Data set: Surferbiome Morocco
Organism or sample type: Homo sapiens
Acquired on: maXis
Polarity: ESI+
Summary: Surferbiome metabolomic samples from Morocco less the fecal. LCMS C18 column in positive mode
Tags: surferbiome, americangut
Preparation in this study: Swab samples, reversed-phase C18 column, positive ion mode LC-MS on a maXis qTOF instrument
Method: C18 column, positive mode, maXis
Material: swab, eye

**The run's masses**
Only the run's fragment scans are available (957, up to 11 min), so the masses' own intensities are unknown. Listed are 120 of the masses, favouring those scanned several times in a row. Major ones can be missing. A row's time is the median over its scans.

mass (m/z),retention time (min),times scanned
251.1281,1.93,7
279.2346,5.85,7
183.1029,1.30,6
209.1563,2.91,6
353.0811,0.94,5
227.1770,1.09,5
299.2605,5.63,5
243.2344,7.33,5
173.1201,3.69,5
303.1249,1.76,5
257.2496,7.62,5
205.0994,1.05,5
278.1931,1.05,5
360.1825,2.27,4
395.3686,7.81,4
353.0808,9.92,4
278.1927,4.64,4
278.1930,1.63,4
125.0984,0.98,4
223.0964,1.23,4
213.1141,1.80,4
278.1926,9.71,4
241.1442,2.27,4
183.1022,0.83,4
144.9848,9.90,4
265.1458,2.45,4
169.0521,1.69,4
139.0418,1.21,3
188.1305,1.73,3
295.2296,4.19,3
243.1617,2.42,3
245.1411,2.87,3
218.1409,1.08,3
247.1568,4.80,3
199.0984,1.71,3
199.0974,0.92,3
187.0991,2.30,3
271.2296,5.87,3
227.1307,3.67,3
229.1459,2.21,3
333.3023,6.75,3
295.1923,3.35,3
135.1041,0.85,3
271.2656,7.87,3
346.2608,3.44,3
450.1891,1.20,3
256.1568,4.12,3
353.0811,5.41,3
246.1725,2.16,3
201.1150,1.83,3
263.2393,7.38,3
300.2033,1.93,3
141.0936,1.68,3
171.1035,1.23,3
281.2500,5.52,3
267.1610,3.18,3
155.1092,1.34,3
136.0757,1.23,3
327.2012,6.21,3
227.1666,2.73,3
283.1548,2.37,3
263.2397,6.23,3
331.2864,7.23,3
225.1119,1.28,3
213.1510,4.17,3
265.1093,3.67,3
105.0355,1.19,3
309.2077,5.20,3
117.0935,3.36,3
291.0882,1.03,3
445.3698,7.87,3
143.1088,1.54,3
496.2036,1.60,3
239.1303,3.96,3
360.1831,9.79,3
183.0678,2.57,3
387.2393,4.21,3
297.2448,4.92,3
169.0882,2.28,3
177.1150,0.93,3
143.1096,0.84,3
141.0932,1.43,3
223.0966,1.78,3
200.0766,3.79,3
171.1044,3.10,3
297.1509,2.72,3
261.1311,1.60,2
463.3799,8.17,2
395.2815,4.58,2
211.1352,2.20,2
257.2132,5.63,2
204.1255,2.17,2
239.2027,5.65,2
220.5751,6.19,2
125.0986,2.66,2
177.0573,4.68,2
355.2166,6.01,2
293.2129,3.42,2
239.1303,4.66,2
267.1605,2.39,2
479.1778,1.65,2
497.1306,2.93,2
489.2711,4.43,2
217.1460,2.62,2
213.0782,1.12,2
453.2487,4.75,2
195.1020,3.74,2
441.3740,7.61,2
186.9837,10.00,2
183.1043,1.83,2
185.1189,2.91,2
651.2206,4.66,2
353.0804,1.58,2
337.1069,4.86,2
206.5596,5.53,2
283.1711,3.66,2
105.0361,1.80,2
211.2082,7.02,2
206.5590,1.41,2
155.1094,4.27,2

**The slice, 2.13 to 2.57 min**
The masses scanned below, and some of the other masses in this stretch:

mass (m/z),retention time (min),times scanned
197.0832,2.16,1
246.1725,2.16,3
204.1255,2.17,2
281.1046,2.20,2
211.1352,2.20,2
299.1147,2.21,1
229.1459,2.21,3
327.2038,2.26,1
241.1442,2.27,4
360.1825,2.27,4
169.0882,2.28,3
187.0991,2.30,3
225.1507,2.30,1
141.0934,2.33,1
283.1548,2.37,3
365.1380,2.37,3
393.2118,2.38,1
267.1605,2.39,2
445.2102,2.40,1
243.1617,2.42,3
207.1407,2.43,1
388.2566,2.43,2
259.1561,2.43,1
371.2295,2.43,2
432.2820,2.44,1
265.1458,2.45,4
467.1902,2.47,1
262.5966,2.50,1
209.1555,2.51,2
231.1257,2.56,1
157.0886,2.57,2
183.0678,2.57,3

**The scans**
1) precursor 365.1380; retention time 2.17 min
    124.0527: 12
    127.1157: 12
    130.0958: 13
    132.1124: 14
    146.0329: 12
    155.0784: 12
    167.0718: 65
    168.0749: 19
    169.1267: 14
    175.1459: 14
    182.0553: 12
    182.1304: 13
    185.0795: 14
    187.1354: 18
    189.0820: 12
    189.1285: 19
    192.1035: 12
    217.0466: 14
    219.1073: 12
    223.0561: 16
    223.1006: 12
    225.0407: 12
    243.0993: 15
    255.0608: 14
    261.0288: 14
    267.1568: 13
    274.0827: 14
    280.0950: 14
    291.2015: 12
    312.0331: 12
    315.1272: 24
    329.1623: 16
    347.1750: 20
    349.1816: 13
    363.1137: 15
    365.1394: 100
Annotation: Ion formula probably C20H22NaO5+. Another ion of the same compound would help confirm this.

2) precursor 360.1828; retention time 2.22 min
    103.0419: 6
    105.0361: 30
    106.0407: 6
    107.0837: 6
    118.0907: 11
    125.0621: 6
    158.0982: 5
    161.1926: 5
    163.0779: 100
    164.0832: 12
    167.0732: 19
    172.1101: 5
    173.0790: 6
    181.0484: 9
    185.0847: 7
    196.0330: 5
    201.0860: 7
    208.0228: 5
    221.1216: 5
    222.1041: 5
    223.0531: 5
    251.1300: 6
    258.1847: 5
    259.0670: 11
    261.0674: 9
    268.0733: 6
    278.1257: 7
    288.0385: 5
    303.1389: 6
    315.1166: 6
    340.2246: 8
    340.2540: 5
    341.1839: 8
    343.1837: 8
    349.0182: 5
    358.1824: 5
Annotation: Ion formula probably C20H26NO5+.
Annotated peaks: 125.0621: C7H9O2+ | 158.0982: C11H12N+ | 163.0779: C10H11O2+ (C10H15NO3 lost) | 167.0732: C9H11O3+ (C11H15NO2 lost) | 251.1300: C14H19O4+ (C6H7NO lost)

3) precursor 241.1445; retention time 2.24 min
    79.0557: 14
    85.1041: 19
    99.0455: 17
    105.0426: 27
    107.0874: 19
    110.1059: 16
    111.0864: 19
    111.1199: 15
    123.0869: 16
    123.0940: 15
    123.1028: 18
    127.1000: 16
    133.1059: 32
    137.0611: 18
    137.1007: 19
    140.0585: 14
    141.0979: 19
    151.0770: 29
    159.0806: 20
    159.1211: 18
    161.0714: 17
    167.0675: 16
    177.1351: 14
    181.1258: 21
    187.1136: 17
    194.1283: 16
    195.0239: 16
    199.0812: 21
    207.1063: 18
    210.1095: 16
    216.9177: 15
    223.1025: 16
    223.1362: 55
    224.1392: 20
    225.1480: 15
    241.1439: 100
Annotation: Ion formula probably C13H21O4+. Some main peaks are unassigned, so the spectrum may be mixed.

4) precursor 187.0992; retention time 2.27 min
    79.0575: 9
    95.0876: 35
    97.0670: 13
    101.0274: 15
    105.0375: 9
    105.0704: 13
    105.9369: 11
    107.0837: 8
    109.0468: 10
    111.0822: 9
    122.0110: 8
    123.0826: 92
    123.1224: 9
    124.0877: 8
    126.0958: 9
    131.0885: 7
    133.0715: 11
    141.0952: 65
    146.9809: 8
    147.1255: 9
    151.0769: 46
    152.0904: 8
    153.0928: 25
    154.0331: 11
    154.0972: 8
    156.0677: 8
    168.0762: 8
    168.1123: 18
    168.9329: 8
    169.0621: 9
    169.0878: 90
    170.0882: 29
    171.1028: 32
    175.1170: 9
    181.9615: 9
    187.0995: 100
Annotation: Likely formula C9H14O4 ([M+H]+, ion C9H15O4+).
Annotated peaks: 95.0876: C7H11+ (C2H4O4 lost) | 97.0670: C6H9O+ (C3H6O3 lost) | 105.0704: C8H9+ | 111.0822: C7H11O+ (C2H4O3 lost) | 123.0826: C8H11O+ (CH2O2 + H2O lost) | 151.0769: C9H11O2+ (2 H2O lost) | 169.0878: C9H13O3+ (H2O lost) | 187.0995: C9H15O4+ precursor

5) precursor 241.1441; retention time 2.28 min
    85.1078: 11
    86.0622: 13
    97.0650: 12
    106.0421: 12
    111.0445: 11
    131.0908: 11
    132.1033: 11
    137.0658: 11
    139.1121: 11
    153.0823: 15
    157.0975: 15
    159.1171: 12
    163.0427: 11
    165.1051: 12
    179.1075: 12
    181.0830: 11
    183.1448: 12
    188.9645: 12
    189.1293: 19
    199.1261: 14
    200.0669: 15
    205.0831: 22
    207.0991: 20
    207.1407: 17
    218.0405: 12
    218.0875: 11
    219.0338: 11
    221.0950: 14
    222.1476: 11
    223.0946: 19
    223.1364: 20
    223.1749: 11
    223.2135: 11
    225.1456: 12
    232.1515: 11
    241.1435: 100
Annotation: Ion formula probably C13H21O4+. This scan alone may not settle the call. Some main peaks are unassigned, so the spectrum may be mixed.

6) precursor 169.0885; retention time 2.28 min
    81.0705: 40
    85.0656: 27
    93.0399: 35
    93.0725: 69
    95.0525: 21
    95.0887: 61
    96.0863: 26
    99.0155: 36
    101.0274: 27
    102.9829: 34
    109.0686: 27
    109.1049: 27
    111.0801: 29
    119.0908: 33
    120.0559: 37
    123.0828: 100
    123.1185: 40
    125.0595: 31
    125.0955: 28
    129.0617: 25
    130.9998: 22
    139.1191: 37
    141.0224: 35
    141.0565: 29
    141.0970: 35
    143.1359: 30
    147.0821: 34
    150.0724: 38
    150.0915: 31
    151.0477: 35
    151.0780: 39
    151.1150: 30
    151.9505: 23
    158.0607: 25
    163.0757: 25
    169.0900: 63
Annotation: Mass differences fit H2O to 151.0780, C2H4 to 141.0565, CH2O2 to 123.0828, C2H2O3 to 95.0887. By mass alone: 123.0828 C8H11O+.

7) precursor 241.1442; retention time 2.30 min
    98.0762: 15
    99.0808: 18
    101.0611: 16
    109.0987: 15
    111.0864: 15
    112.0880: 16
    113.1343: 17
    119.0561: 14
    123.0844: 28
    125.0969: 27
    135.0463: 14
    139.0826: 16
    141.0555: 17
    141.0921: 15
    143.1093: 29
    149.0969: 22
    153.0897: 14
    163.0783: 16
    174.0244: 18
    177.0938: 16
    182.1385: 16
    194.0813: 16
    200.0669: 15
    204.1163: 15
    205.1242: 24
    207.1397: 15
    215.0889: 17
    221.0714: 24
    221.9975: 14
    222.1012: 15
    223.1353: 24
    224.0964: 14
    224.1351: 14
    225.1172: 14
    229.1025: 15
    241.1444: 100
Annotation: Ion formula probably C13H21O4+.

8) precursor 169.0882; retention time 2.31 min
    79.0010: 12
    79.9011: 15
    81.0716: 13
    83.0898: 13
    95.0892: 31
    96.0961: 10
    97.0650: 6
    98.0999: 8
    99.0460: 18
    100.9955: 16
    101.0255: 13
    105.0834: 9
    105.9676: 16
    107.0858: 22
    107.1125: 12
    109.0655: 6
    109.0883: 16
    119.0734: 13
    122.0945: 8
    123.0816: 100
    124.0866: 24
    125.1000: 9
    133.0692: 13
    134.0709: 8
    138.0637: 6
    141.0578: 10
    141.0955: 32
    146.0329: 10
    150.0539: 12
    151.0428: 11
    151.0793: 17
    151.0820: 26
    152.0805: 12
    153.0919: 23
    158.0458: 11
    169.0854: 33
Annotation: Likely formula C9H12O3 ([M+H]+, ion C9H13O3+).

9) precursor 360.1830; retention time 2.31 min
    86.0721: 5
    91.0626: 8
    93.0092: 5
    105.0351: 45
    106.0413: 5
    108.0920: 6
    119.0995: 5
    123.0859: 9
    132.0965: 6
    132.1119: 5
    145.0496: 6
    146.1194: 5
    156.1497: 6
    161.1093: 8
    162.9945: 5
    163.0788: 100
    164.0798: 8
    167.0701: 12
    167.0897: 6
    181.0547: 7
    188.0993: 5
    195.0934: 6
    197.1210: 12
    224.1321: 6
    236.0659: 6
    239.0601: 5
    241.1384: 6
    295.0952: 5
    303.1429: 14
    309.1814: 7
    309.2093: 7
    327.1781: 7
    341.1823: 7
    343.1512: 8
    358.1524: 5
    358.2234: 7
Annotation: Ion formula probably C20H26NO5+. Some main peaks are unassigned, so the spectrum may be mixed.

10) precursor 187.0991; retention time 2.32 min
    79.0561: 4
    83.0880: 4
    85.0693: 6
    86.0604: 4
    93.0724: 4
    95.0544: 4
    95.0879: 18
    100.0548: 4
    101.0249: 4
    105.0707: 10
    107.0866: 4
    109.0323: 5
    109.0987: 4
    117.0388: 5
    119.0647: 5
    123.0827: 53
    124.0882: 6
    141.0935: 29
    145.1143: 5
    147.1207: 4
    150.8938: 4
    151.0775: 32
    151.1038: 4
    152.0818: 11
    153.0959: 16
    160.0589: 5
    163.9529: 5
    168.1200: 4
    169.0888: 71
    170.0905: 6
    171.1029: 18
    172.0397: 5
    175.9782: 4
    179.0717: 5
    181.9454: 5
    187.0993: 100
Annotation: Likely formula C9H14O4 ([M+H]+, ion C9H15O4+).
Annotated peaks: 79.0561: C6H7+ (C3H8O4 lost) | 95.0879: C7H11+ (C2H4O4 lost) | 101.0249: C4H5O3+ (C5H10O lost) | 105.0707: C8H9+ | 107.0866: C8H11+ (CH4O4 lost) | 123.0827: C8H11O+ (CH2O2 + H2O lost) | 141.0935: C8H13O2+ (CH2O2 lost) | 151.0775: C9H11O2+ (2 H2O lost) | 169.0888: C9H13O3+ (H2O lost) | 187.0993: C9H15O4+ precursor

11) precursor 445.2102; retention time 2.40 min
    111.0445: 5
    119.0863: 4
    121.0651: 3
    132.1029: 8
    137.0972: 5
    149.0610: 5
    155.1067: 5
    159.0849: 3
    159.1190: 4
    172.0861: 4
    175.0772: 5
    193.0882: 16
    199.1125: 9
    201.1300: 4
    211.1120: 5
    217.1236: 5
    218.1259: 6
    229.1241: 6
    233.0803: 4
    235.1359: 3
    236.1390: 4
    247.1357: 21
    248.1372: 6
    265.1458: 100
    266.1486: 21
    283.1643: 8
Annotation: Level 3: C21H32O10 | [M+H]+ | CC(C=CC1(O)C2(C)COC1(C)CC(OC1OC(CO)C(O)C(O)C1O)C2)=CC(=O)O or isomer. (Lipids and lipid-like molecules > Prenol lipids).
Annotated peaks: 111.0445: C6H7O2+ | 119.0863: C9H11+ | 121.0651: C8H9O+ | 159.1190: C12H15+ | 175.0772: C11H11O2+ | 193.0882: C11H13O3+ | 199.1125: C14H15O+ | 201.1300: C14H17O+ | 211.1120: C15H15O+ | 217.1236: C14H17O2+ | 229.1241: C15H17O2+ | 247.1357: C15H19O3+ (C6H14O7 lost) | 265.1458: C15H21O4+ (C6H12O6 lost)

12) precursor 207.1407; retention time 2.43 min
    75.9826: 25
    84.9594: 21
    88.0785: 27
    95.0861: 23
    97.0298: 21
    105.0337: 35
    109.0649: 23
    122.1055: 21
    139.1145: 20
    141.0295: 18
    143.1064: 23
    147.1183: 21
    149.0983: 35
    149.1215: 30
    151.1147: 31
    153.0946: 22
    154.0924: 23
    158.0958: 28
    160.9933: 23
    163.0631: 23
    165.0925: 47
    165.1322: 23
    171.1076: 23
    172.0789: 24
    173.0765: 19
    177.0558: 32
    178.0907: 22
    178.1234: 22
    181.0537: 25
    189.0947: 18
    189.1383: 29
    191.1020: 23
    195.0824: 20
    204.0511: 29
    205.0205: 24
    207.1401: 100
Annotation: Ion formula probably C13H19O2+. This scan alone may not settle the call. Some main peaks are unassigned, so the spectrum may be mixed.

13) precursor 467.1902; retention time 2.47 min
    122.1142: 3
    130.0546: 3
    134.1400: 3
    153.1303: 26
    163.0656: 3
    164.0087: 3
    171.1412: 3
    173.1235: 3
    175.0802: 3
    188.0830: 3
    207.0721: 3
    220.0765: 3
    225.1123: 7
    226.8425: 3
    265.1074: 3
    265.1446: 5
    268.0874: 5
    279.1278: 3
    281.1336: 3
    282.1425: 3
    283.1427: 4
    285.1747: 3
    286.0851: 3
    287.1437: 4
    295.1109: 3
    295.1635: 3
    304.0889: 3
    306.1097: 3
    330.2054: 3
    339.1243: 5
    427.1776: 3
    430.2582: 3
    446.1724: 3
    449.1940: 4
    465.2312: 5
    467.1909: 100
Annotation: Elutes with scan 11, and the two masses fit one molecule, C21H32O10, as [M+H]+ there and [M+Na]+ here. Going by this scan only: [M+Na]+ of C21H32O10; a weak lead is dihydrophaseic acid 4-O-glucoside, CC(C=CC1(O)C2(C)COC1(C)CC(OC1OC(CO)C(O)C(O)C1O)C2)=CC(=O)O or something close to it. Another ion of the same compound would help confirm this.
Annotated peaks: 153.1303: C10H17O+ | 171.1412: C10H19O2+ | 279.1278: C15H19O5+ (C6H13NaO5 lost) | 283.1427: C11H23O8+ (C10H9NaO2 lost) | 285.1747: C15H25O5+ (C6H7NaO5 lost) | 467.1909: C21H32NaO10+ precursor

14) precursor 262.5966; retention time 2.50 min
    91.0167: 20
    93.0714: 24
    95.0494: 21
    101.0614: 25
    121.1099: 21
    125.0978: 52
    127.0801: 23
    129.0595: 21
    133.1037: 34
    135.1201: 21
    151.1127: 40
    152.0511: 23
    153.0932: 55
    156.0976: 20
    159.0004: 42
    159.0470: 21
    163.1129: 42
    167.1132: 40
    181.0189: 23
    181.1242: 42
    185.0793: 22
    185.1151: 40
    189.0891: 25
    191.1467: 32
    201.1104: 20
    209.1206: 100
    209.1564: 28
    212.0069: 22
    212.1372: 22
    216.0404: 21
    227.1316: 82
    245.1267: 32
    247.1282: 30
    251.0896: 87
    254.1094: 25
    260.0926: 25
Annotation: Unknown.

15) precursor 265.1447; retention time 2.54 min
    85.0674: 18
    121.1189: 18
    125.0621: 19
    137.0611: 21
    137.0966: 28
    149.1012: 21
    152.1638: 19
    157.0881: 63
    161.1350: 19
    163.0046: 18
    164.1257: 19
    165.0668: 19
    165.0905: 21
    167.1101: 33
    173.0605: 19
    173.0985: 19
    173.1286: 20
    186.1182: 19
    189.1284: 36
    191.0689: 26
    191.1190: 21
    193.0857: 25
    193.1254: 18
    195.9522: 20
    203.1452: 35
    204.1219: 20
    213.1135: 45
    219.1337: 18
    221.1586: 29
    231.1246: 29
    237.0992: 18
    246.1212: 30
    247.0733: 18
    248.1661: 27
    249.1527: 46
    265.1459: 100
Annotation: The ion is C15H21O4+. Some main peaks are unassigned, so the spectrum may be mixed.

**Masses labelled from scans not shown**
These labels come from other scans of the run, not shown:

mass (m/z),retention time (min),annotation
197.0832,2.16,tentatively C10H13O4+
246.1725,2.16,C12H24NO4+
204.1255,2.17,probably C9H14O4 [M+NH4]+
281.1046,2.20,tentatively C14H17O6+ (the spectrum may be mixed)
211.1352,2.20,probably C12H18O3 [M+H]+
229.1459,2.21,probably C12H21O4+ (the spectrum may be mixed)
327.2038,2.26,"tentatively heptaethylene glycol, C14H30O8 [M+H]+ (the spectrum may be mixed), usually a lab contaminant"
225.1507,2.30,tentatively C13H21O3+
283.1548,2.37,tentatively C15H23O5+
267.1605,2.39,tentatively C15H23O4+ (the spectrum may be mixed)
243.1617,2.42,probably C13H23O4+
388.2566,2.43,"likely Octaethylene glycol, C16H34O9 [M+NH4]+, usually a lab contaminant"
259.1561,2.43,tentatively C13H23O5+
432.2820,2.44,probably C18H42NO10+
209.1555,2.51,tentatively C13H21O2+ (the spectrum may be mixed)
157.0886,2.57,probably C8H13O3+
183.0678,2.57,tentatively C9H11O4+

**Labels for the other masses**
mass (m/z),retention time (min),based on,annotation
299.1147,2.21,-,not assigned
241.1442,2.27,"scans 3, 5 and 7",tentatively C13H21O4+ (the spectrum may be mixed)
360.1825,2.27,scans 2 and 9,tentatively C20H26NO5+
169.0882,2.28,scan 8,probably C9H12O3 [M+H]+
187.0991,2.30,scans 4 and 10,probably C9H14O4 [M+H]+
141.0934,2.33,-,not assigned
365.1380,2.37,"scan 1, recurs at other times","tentatively C20H22NaO5+ (perhaps background, or a peak's tail)"
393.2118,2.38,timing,"probably [M+Na]+ of the molecule that gives 388.2566 (likely Octaethylene glycol), usually a lab contaminant"
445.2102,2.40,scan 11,"tentatively CC(C=CC1(O)C2(C)COC1(C)CC(OC1OC(CO)C(O)C(O)C1O)C2)=CC(=O)O or an isomer, C21H32O10 [M+H]+"
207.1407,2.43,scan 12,tentatively C13H19O2+ (the spectrum may be mixed)
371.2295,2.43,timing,"probably [M+H]+ of the molecule that gives 388.2566 (likely Octaethylene glycol), usually a lab contaminant"
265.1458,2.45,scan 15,probably C15H21O4+ (the spectrum may be mixed)
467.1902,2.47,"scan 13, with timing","tentatively dihydrophaseic acid 4-O-glucoside or an isomer, C21H32O10 [M+Na]+, though it may just be [M+Na]+ of the molecule that gives 445.2102 (C21H32O10)"
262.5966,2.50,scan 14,not assigned
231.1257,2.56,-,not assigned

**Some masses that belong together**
- At 2.43 min, 3 masses probably come from one molecule, likely Octaethylene glycol (C16H34O9), usually a lab contaminant: 388.2566 [M+NH4]+, 371.2295 [M+H]+ and 393.2118 [M+Na]+.